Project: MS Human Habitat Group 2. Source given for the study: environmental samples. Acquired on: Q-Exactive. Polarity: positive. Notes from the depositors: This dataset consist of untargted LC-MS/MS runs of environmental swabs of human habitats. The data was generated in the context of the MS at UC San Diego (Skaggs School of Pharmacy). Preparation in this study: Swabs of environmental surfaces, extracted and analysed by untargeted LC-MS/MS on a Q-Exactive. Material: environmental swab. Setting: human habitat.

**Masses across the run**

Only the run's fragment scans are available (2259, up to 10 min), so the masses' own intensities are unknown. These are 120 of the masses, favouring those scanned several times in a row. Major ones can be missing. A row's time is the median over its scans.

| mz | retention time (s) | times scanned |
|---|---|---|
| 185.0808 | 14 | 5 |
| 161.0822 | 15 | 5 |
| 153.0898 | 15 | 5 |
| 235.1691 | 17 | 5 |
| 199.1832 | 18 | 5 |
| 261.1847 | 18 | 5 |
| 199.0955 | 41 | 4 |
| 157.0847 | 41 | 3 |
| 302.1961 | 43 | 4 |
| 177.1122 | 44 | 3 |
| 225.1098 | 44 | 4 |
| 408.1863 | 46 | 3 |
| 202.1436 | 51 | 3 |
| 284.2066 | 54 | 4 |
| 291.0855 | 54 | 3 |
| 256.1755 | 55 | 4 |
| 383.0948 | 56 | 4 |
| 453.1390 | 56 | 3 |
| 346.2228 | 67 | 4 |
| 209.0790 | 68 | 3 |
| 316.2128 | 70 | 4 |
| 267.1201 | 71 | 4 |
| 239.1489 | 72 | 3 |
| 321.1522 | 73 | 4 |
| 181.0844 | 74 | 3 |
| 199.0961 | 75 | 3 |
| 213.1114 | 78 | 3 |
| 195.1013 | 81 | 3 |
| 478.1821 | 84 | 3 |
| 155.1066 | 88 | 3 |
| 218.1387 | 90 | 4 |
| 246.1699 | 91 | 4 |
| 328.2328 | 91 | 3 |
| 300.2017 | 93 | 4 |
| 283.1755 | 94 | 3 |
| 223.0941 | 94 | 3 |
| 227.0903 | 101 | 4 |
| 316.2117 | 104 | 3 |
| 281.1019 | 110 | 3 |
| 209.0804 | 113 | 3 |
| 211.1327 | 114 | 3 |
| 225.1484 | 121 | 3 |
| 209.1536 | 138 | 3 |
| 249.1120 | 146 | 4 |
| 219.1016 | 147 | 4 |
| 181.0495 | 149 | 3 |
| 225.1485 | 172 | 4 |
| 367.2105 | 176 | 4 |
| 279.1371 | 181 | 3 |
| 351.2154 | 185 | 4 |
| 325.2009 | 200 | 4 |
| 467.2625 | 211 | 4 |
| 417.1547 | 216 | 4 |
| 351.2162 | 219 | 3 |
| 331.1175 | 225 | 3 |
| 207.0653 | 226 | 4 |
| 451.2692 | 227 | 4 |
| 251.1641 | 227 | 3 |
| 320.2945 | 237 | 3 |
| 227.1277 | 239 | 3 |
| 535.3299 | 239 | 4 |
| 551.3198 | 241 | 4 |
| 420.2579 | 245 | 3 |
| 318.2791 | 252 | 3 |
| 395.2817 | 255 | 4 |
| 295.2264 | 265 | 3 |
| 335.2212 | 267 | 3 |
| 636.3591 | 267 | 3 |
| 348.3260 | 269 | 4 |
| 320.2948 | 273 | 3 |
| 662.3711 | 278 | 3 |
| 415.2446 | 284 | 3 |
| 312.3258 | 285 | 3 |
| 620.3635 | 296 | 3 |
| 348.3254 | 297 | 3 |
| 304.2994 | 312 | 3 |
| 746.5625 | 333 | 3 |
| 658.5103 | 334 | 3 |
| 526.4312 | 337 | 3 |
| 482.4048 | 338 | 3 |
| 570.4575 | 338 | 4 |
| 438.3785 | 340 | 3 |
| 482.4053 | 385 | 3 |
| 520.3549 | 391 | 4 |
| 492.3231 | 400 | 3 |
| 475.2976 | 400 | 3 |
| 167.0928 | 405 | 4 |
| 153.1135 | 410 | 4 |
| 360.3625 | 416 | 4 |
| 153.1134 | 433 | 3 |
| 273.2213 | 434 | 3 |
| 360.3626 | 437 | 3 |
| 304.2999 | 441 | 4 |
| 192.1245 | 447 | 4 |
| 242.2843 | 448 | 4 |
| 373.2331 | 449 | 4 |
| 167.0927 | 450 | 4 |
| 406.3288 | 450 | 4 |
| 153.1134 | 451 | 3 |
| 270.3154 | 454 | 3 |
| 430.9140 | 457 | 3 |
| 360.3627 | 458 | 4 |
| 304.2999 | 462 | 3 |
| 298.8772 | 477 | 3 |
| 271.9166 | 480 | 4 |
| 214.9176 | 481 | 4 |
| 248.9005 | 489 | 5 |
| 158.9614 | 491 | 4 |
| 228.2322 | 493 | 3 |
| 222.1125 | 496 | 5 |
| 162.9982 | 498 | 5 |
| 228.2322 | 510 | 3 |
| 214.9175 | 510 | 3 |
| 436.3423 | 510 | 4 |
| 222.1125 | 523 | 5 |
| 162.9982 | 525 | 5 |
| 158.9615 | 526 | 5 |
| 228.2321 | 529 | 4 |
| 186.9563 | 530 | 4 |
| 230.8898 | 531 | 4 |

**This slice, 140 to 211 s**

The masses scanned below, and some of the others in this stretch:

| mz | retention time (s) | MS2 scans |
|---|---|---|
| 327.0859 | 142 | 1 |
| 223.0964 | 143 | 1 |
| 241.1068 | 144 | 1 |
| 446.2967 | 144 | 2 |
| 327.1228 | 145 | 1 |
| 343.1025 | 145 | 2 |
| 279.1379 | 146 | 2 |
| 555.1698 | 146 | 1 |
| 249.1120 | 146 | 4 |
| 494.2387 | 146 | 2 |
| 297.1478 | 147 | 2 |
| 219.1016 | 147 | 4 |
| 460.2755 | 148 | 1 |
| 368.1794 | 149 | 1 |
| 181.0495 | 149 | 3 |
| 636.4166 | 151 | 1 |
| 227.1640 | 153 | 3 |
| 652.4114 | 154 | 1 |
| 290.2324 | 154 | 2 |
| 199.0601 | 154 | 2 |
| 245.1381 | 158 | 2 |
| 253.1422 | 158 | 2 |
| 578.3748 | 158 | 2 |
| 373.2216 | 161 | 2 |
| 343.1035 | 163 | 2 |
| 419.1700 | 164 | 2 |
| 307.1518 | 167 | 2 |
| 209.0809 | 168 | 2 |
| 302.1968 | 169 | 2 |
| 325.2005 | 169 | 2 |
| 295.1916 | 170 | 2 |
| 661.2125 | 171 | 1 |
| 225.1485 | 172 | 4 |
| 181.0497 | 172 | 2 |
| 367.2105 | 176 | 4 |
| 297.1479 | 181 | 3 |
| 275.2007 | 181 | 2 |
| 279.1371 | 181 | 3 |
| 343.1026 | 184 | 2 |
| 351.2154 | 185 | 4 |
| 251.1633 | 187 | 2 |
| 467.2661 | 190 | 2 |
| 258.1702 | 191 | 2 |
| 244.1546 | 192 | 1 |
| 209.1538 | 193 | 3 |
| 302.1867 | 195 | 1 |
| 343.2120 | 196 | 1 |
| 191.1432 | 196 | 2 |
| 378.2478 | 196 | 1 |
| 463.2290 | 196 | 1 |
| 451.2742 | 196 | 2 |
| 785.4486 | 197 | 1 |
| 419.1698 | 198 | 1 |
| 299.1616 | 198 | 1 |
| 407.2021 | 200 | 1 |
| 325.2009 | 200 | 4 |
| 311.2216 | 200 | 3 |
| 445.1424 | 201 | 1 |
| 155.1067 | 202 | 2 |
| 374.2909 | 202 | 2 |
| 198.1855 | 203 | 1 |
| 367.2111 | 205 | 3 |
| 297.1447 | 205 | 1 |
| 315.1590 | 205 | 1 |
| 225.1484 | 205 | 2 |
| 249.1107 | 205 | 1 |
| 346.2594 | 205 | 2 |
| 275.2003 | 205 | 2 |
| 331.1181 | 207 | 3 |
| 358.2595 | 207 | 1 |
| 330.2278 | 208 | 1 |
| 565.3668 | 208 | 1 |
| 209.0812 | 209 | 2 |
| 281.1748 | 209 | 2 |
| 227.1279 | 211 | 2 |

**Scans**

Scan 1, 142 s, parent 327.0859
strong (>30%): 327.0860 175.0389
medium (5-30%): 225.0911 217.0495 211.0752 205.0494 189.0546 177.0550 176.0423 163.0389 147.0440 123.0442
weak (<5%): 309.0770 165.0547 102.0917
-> The ion is C18H15O6+.
Peak formulas, by exact mass: 123.0442 C7H7O2+ | 147.0440 C9H7O2+ | 163.0389 C9H7O3+ | 165.0547 C9H9O3+ | 175.0389 C10H7O3+ | 177.0550 C10H9O3+ | 189.0546 C11H9O3+ | 205.0494 C11H9O4+ | 211.0752 C14H11O2+ | 217.0495 C12H9O4+ | 225.0911 C15H13O2+ | 309.0770 C18H13O5+ (loss of H2O) | 327.0860 C18H15O6+ (precursor)

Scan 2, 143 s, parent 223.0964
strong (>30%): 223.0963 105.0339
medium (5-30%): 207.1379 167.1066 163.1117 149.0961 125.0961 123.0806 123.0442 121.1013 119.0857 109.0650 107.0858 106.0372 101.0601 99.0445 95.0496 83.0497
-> The ion is C12H15O4+.
Peak formulas, by exact mass: 83.0497 C5H7O+ | 95.0496 C6H7O+ | 99.0445 C5H7O2+ | 101.0601 C5H9O2+ | 105.0339 C7H5O+ | 107.0858 C8H11+ | 109.0650 C7H9O+ | 119.0857 C9H11+ | 121.1013 C9H13+ | 123.0442 C7H7O2+ | 123.0806 C8H11O+ | 125.0961 C8H13O+ (loss of C4H2O3) | 149.0961 C10H13O+ (loss of C2H2O3) | 167.1066 C10H15O2+ (loss of C2O2) | 223.0963 C12H15O4+ (precursor)

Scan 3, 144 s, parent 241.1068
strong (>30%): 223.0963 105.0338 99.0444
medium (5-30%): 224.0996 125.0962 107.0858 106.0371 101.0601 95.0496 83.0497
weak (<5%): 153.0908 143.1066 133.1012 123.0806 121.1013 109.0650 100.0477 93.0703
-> Ion C12H17O5+, likely [M+H]+ of C12H16O5; structure open.
Peak formulas, by exact mass: 83.0497 C5H7O+ | 93.0703 C7H9+ | 95.0496 C6H7O+ | 99.0444 C5H7O2+ | 101.0601 C5H9O2+ | 105.0338 C7H5O+ | 107.0858 C8H11+ | 109.0650 C7H9O+ | 125.0962 C8H13O+ | 143.1066 C8H15O2+ (loss of C4H2O3) | 223.0963 C12H15O4+ (loss of H2O)
Possible structures for C12H16O5 [M+H]+ (probability): [3-hydroxy-2,2-bis(hydroxymethyl)propyl] benzoate, O=C(OCC(CO)(CO)CO)c1ccccc1 (49%) | other (51%)

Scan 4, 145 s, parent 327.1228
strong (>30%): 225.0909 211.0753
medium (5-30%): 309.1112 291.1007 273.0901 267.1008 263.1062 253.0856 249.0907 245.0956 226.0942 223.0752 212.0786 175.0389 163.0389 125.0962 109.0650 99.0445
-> The ion is C19H19O5+.
Peak formulas, by exact mass: 99.0445 C5H7O2+ | 109.0650 C7H9O+ | 125.0962 C8H13O+ | 163.0389 C9H7O3+ | 175.0389 C10H7O3+ | 211.0753 C14H11O2+ | 223.0752 C15H11O2+ | 225.0909 C15H13O2+ | 245.0956 C18H13O+ | 249.0907 C17H13O2+ (loss of C2H6O3) | 253.0856 C16H13O3+ (loss of C3H6O2) | 263.1062 C18H15O2+ (loss of CH2O2 + H2O) | 267.1008 C17H15O3+ (loss of C2H4O2) | 273.0901 C19H13O2+ (loss of 3 H2O) | 291.1007 C19H15O3+ (loss of 2 H2O) | 309.1112 C19H17O4+ (loss of H2O)

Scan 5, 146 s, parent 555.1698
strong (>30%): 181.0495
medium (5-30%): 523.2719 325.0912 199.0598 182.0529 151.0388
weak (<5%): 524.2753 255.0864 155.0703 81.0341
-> Ion C25H31O14+, likely [M+H]+ of C25H30O14; structure open.
Peak formulas, by exact mass: 151.0388 C8H7O3+ | 155.0703 C8H11O3+ | 181.0495 C9H9O4+ | 199.0598 C9H11O5+ | 255.0864 C12H15O6+ | 325.0912 C15H17O8+

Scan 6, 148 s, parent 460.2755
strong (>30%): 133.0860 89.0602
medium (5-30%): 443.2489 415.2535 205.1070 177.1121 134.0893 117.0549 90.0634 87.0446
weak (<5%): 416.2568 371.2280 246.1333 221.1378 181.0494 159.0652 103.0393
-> Ion C19H42NO11+, likely [M+NH4]+ of C19H38O11; structure open. Class: Carboxylic acids and derivatives.
Peak formulas, by exact mass: 87.0446 C4H7O2+ | 89.0602 C4H9O2+ | 117.0549 C5H9O3+ | 177.1121 C8H17O4+ | 181.0494 C9H9O4+ | 205.1070 C9H17O5+ | 221.1378 C10H21O5+ | 246.1333 C11H20NO5+ | 415.2535 C18H39O10+ (loss of CH3NO) | 443.2489 C19H39O11+ (loss of NH3)
Possible structures for C19H38O11 [M+NH4]+ (probability): O=COCCOCCOCCOCCOCCOCCOCCOCCOCCO (in silico) (18%) | O=C(O)CCOCCOCCOCCOCCOCCOCCOCCOCCO (12%) | other (70%)

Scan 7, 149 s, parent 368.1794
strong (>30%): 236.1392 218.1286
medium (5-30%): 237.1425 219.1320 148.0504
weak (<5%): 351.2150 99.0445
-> Ion C17H26N3O6+, likely [M+H]+ of C17H25N3O6; structure open. Class: Pyrimidine nucleosides.
Peak formulas, by exact mass: 148.0504 C7H6N3O+ | 218.1286 C12H16N3O+ | 236.1392 C12H18N3O2+
Possible structures for C17H25N3O6 [M+H]+ (probability): CCCCCC(O)c1cnc2ccn(C3OC(CO)C(O)C3O)c(=O)n12 (in silico) (15%) | other (85%)

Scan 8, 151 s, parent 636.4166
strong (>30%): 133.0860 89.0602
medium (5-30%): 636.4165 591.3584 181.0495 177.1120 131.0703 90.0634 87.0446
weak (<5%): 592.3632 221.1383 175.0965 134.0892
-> Ion C28H62NO14+, likely [M+NH4]+ of C28H58O14; structure open.
Peak formulas, by exact mass: 87.0446 C4H7O2+ | 89.0602 C4H9O2+ | 131.0703 C6H11O3+ | 177.1120 C8H17O4+ | 181.0495 C9H9O4+ | 221.1383 C10H21O5+ | 591.3584 C26H55O14+ (loss of C2H7N) | 636.4165 C28H62NO14+ (precursor)
Possible structures for C28H58O14 [M+NH4]+ (probability): CCOCCOCCOCCOCCOCCOCCOCCOCCOCCOCCOCCOCCOCCO (19%) | OCCOCCOCCOCCOCCOCCOCCCCOCCOCCOCCOCCOCCOCCO (in silico) (13%) | other (68%)

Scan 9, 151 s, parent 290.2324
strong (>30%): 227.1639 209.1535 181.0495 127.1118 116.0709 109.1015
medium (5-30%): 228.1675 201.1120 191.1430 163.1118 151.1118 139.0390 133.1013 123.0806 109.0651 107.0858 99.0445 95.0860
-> The ion is C15H32NO4+.
Peak formulas, by exact mass: 95.0860 C7H11+ | 99.0445 C5H7O2+ | 107.0858 C8H11+ | 109.0651 C7H9O+ | 109.1015 C8H13+ | 123.0806 C8H11O+ | 127.1118 C8H15O+ | 151.1118 C10H15O+ | 191.1430 C13H19O+ | 209.1535 C13H21O2+ | 227.1639 C13H23O3+

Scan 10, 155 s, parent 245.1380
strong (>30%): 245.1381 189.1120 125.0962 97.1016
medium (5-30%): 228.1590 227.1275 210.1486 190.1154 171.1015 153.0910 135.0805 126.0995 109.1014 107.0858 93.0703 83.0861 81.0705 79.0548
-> The ion is C12H21O5+.
Peak formulas, by exact mass: 79.0548 C6H7+ | 81.0705 C6H9+ | 83.0861 C6H11+ | 93.0703 C7H9+ | 97.1016 C7H13+ | 107.0858 C8H11+ | 109.1014 C8H13+ | 125.0962 C8H13O+ | 135.0805 C9H11O+ | 153.0910 C9H13O2+ (loss of C3H8O3) | 171.1015 C9H15O3+ (loss of C3H6O2) | 189.1120 C9H17O4+ (loss of C3H4O) | 227.1275 C12H19O4+ (loss of H2O) | 245.1381 C12H21O5+ (precursor)

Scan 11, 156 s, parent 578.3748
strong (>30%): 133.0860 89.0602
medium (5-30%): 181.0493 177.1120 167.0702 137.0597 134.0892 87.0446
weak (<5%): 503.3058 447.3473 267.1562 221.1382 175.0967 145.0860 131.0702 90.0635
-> Ion C25H56NO13+, likely [M+NH4]+ of C25H52O13; structure open. Class: Organooxygen compounds.
Peak formulas, by exact mass: 87.0446 C4H7O2+ | 89.0602 C4H9O2+ | 131.0702 C6H11O3+ | 137.0597 C8H9O2+ | 167.0702 C9H11O3+ | 177.1120 C8H17O4+ | 181.0493 C9H9O4+ | 503.3058 C22H47O12+ (loss of C3H9NO)

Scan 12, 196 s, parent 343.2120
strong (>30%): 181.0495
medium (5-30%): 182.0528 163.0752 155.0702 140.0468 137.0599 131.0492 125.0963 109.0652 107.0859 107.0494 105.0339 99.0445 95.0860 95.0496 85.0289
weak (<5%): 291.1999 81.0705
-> Ion formula probably C18H31O6+. This ion alone may not settle the call.
Peak formulas, by exact mass: 81.0705 C6H9+ | 85.0289 C4H5O2+ | 95.0496 C6H7O+ | 95.0860 C7H11+ | 99.0445 C5H7O2+ | 105.0339 C7H5O+ | 107.0494 C7H7O+ | 107.0859 C8H11+ | 109.0652 C7H9O+ | 125.0963 C8H13O+ | 131.0492 C9H7O+ | 137.0599 C8H9O2+ | 155.0702 C8H11O3+ | 163.0752 C10H11O2+ | 181.0495 C9H9O4+

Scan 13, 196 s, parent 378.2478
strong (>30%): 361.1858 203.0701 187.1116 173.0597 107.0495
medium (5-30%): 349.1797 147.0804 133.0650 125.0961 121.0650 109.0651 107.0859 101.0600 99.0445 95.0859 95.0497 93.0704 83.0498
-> Ion C18H36NO7+, likely [M+NH4]+ of C18H32O7; structure open. This scan alone may not settle the call.
Peak formulas, by exact mass: 83.0498 C5H7O+ | 93.0704 C7H9+ | 95.0497 C6H7O+ | 95.0859 C7H11+ | 99.0445 C5H7O2+ | 101.0600 C5H9O2+ | 107.0495 C7H7O+ | 107.0859 C8H11+ | 109.0651 C7H9O+ | 121.0650 C8H9O+ | 125.0961 C8H13O+ | 133.0650 C9H9O+ | 147.0804 C10H11O+ | 173.0597 C11H9O2+ | 187.1116 C13H15O+ | 203.0701 C12H11O3+

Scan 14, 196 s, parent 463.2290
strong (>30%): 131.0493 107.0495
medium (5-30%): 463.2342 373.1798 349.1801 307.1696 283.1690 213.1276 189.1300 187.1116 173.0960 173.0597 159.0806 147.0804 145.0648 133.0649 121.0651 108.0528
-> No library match. Ranked ion formulas (unconfirmed): C21H39N2O5S2+ 0.11. By mass alone: 121.0651 C8H9O+, 107.0495 C7H7O+.

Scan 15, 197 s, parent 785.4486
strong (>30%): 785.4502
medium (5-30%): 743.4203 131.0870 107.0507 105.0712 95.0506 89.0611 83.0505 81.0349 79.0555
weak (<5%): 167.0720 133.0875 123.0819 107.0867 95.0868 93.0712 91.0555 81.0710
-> Ion formula probably C35H70NaO17+. This ion alone may not settle the call.

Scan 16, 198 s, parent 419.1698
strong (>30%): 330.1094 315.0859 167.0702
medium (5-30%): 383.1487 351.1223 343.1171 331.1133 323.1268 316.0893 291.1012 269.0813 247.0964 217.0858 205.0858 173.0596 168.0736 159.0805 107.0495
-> Likely syringaresinol, COc1cc(C2OCC3C(c4cc(OC)c(O)c(OC)c4)OCC23)cc(OC)c1O or a close isomer (C22H26O8, [M+H]+).
Peak formulas, by exact mass: 107.0495 C7H7O+ | 159.0805 C11H11O+ | 167.0702 C9H11O3+ | 173.0596 C11H9O2+ | 205.0858 C12H13O3+ | 217.0858 C13H13O3+ | 247.0964 C14H15O4+ | 269.0813 C16H13O4+ | 291.1012 C19H15O3+ | 315.0859 C17H15O6+ | 323.1268 C20H19O4+ | 330.1094 C18H18O6+• | 343.1171 C19H19O6+ (loss of C3H8O2) | 351.1223 C21H19O5+ | 383.1487 C22H23O6+ (loss of 2 H2O)
Possible structures for C22H26O8 [M+H]+ (probability): syringaresinol, COc1cc(C2OCC3C(c4cc(OC)c(O)c(OC)c4)OCC23)cc(OC)c1O (33%) | other (67%)

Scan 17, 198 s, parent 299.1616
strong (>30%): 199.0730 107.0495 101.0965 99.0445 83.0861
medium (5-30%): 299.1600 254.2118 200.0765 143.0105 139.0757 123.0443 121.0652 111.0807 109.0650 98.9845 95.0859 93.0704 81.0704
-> [M+H]+ of C12H27O6P; best candidate, uncertain: Bis(2-butoxyethyl) hydrogen phosphate, CCCCOCCOP(=O)(O)OCCOCCCC.
Peak formulas, by exact mass: 81.0704 C6H9+ | 83.0861 C6H11+ | 93.0704 C7H9+ | 95.0859 C7H11+ | 98.9845 H4O4P+ | 99.0445 C5H7O2+ | 101.0965 C6H13O+ | 107.0495 C7H7O+ | 109.0650 C7H9O+ | 111.0807 C7H11O+ | 121.0652 C8H9O+ | 123.0443 C7H7O2+ | 139.0757 C8H11O2+ | 143.0105 C2H8O5P+ | 199.0730 C6H16O5P+ | 299.1600 C12H28O6P+ (precursor)
Possible structures for C12H27O6P [M+H]+ (probability): Bis(2-butoxyethyl) hydrogen phosphate, CCCCOCCOP(=O)(O)OCCOCCCC (59%) | other (41%)

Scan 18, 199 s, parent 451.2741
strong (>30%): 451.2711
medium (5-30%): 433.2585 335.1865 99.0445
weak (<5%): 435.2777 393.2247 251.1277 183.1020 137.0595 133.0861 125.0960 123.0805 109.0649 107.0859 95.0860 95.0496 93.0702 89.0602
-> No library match. No formula scored well. By mass alone: 125.0960 C8H13O+, 123.0805 C8H11O+, 109.0649 C7H9O+, 107.0859 C8H11+, 99.0445 C5H7O2+, 95.0860 C7H11+, 95.0496 C6H7O+, 93.0702 C7H9+, 89.0602 C4H9O2+.

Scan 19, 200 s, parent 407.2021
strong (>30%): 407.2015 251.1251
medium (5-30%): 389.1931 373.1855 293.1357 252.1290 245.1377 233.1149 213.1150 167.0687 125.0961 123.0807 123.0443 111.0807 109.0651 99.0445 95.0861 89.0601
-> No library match. No formula scored well. By mass alone: 125.0961 C8H13O+, 123.0807 C8H11O+, 123.0443 C7H7O2+, 111.0807 C7H11O+, 109.0651 C7H9O+, 99.0445 C5H7O2+, 95.0861 C7H11+, 89.0601 C4H9O2+.

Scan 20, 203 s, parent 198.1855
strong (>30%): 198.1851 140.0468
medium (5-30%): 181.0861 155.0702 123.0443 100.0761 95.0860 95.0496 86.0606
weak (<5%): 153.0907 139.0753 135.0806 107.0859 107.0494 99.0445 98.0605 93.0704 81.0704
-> The ion is C12H24NO+. This ion alone may not settle the call.
Peak formulas, by exact mass: 81.0704 C6H9+ | 86.0606 C4H8NO+ | 93.0704 C7H9+ | 95.0496 C6H7O+ | 95.0860 C7H11+ | 98.0605 C5H8NO+ | 100.0761 C5H10NO+ (loss of C7H14) | 107.0859 C8H11+ | 198.1851 C12H24NO+ (precursor)

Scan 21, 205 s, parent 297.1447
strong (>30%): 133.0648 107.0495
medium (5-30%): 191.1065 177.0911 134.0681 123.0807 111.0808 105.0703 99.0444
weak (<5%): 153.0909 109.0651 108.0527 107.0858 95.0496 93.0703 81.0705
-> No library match. Ranked ion formulas (unconfirmed): C14H21N2O5+ 0.72; C12H26O6P+ 0.26. Top candidate: [M+H]+ of C14H20N2O5. If C14H21N2O5+: assigned ions: 191.1065 C12H15O2+, 177.0911 C11H13O2+, 133.0648 C9H9O+, 123.0807 C8H11O+, 111.0808 C7H11O+, 107.0495 C7H7O+, 105.0703 C8H9+, 99.0444 C5H7O2+.

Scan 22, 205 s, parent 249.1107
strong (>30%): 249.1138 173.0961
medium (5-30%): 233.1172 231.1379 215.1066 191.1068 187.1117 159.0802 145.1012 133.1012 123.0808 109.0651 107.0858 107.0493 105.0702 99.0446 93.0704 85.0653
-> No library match. No formula scored well. By mass alone: 145.1012 C11H13+, 123.0808 C8H11O+, 109.0651 C7H9O+, 107.0858 C8H11+, 107.0493 C7H7O+, 105.0702 C8H9+, 99.0446 C5H7O2+, 93.0704 C7H9+, 85.0653 C5H9O+.

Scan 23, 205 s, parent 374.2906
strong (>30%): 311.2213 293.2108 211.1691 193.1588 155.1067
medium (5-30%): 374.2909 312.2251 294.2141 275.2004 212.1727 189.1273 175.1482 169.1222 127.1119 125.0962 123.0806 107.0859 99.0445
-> Ion formula probably C20H40NO5+. The call may need more than this one scan.
Peak formulas, by exact mass: 99.0445 C5H7O2+ | 107.0859 C8H11+ | 123.0806 C8H11O+ | 125.0962 C8H13O+ | 127.1119 C8H15O+ | 155.1067 C9H15O2+ | 169.1222 C10H17O2+ | 175.1482 C13H19+ | 189.1273 C13H17O+ | 193.1588 C13H21O+ | 211.1691 C13H23O2+ | 275.2004 C18H27O2+ | 293.2108 C18H29O3+ | 311.2213 C18H31O4+ | 374.2909 C20H40NO5+ (precursor)

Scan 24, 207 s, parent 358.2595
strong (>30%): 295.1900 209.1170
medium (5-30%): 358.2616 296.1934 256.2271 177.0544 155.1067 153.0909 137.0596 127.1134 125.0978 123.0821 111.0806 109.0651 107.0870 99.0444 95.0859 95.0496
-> Ion formula probably C19H36NO5+. This scan alone may not settle the call.
Peak formulas, by exact mass: 95.0496 C6H7O+ | 95.0859 C7H11+ | 99.0444 C5H7O2+ | 109.0651 C7H9O+ | 111.0806 C7H11O+ | 137.0596 C8H9O2+ | 153.0909 C9H13O2+ | 155.1067 C9H15O2+ | 177.0544 C10H9O3+ | 256.2271 C15H30NO2+ | 295.1900 C17H27O4+ | 358.2616 C19H36NO5+ (precursor)

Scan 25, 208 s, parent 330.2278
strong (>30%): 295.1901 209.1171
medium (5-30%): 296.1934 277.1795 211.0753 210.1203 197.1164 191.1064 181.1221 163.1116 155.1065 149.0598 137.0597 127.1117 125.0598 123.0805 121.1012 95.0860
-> Ion C17H32NO5+, likely [M+NH4]+ of C17H28O5; structure open. Much of the strong signal is not assigned to this ion.

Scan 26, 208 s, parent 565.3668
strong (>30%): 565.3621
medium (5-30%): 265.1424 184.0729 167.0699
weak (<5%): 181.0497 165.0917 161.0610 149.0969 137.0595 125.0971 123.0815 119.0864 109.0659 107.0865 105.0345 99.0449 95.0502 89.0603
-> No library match. No formula scored well. By mass alone: 165.0917 C10H13O2+, 89.0603 C4H9O2+.

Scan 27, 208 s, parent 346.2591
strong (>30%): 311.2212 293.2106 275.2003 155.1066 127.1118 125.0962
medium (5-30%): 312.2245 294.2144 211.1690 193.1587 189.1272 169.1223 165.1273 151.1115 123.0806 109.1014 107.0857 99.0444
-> Ion C18H36NO5+, likely [M+NH4]+ of C18H32O5; structure open.
Peak formulas, by exact mass: 99.0444 C5H7O2+ | 107.0857 C8H11+ | 109.1014 C8H13+ | 123.0806 C8H11O+ | 125.0962 C8H13O+ | 127.1118 C8H15O+ | 151.1115 C10H15O+ | 155.1066 C9H15O2+ | 165.1273 C11H17O+ | 169.1223 C10H17O2+ | 189.1272 C13H17O+ | 211.1690 C13H23O2+ | 275.2003 C18H27O2+ | 293.2106 C18H29O3+ (loss of 2 H2O + NH3) | 311.2212 C18H31O4+ (loss of H2O + NH3)

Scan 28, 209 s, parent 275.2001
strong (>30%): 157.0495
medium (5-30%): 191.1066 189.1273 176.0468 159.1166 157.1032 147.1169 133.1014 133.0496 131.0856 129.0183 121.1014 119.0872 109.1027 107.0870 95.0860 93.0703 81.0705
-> The ion is C18H27O2+. This scan alone may not settle the call. Much of the strong signal is not assigned to this ion.

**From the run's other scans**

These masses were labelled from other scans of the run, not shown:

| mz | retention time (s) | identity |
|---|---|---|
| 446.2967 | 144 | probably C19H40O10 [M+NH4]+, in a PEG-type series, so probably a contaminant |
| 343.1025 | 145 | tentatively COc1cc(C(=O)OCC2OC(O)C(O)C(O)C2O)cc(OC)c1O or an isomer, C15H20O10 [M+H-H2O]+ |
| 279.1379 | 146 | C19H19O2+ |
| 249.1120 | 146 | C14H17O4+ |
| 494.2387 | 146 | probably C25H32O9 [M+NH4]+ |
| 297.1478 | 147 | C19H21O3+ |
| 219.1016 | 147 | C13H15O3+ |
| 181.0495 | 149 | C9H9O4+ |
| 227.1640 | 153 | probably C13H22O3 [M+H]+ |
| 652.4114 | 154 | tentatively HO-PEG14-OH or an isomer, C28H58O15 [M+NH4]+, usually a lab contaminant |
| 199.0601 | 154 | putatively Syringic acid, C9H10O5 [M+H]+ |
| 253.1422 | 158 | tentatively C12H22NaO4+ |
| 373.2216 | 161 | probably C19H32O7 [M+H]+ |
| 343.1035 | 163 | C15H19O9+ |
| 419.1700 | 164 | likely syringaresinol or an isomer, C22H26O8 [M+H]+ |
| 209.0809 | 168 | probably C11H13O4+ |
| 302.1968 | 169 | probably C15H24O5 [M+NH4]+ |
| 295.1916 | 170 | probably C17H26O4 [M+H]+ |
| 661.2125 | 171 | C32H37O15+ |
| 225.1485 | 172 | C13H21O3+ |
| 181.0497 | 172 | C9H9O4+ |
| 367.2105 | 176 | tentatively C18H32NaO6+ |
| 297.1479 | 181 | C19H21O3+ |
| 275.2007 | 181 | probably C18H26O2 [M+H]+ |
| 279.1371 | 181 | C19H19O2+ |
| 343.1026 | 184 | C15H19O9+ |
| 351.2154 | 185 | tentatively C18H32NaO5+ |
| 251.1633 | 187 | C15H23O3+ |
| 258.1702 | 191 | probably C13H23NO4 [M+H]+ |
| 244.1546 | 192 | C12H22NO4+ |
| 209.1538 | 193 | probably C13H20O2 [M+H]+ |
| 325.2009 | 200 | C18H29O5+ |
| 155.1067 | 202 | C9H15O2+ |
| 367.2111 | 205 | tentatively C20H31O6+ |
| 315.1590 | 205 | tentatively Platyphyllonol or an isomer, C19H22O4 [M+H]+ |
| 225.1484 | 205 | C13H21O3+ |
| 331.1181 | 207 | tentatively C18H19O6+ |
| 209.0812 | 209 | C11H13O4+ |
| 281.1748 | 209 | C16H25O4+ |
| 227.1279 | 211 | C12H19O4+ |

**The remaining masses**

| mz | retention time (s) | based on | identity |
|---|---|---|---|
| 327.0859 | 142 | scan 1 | C18H15O6+ |
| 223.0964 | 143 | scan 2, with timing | probably [M+H-H2O]+ of the molecule that gives 241.1068 (C12H16O5) |
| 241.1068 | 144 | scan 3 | probably C12H16O5 [M+H]+ |
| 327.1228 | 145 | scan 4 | C19H19O5+ |
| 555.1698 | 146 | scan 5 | probably C25H30O14 [M+H]+ |
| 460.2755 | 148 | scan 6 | probably C19H38O11 [M+NH4]+ |
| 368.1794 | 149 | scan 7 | probably C17H25N3O6 [M+H]+ |
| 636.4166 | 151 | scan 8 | probably C28H58O14 [M+NH4]+, in a PEG-type series, so probably a contaminant |
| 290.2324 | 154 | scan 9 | C15H32NO4+ |
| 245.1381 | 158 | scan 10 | C12H21O5+ |
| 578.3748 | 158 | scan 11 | probably C25H52O13 [M+NH4]+, in a PEG-type series, so probably a contaminant |
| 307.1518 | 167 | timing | probably [M+Na]+ of the molecule that gives 302.1968 (C15H24O5) |
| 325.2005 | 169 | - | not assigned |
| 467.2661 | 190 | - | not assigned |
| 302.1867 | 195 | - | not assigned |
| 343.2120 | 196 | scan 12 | tentatively C18H31O6+ |
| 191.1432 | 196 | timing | probably [M+H-H2O]+ of the molecule that gives 209.1538 (C13H20O2) |
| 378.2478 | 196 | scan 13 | probably C18H32O7 [M+NH4]+ |
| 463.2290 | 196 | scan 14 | not assigned |
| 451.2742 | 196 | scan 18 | not assigned |
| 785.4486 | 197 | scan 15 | tentatively C35H70NaO17+ |
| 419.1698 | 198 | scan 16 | likely syringaresinol or an isomer, C22H26O8 [M+H]+ |
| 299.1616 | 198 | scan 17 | tentatively Bis(2-butoxyethyl) hydrogen phosphate, C12H27O6P [M+H]+, usually a lab contaminant |
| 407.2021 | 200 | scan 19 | not assigned |
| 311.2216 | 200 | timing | probably [M+H-H2O]+ of the molecule that gives 346.2594 (C18H32O5) |
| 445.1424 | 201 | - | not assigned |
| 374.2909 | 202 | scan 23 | tentatively C20H40NO5+ |
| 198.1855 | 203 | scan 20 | probably C12H24NO+ |
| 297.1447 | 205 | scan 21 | not assigned |
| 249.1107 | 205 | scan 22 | not assigned |
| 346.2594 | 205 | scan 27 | probably C18H32O5 [M+NH4]+ |
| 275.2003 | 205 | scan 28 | probably C18H27O2+ (the spectrum may be mixed) |
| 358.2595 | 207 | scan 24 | tentatively C19H36NO5+ |
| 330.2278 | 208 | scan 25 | probably C17H28O5 [M+NH4]+ (the spectrum may be mixed) |
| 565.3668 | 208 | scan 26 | not assigned |

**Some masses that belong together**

- At 144 s, 2 masses probably come from one molecule, C12H16O5: 241.1068 [M+H]+ and 223.0964 [M+H-H2O]+.
- At 169 s, 2 masses probably come from one molecule, C15H24O5: 302.1968 [M+NH4]+ and 307.1518 [M+Na]+.
- At 193 s, 2 masses probably come from one molecule, C13H20O2: 209.1538 [M+H]+ and 191.1432 [M+H-H2O]+.
- At 205 s, 2 masses probably come from one molecule, C18H32O5: 346.2594 [M+NH4]+ and 311.2216 [M+H-H2O]+.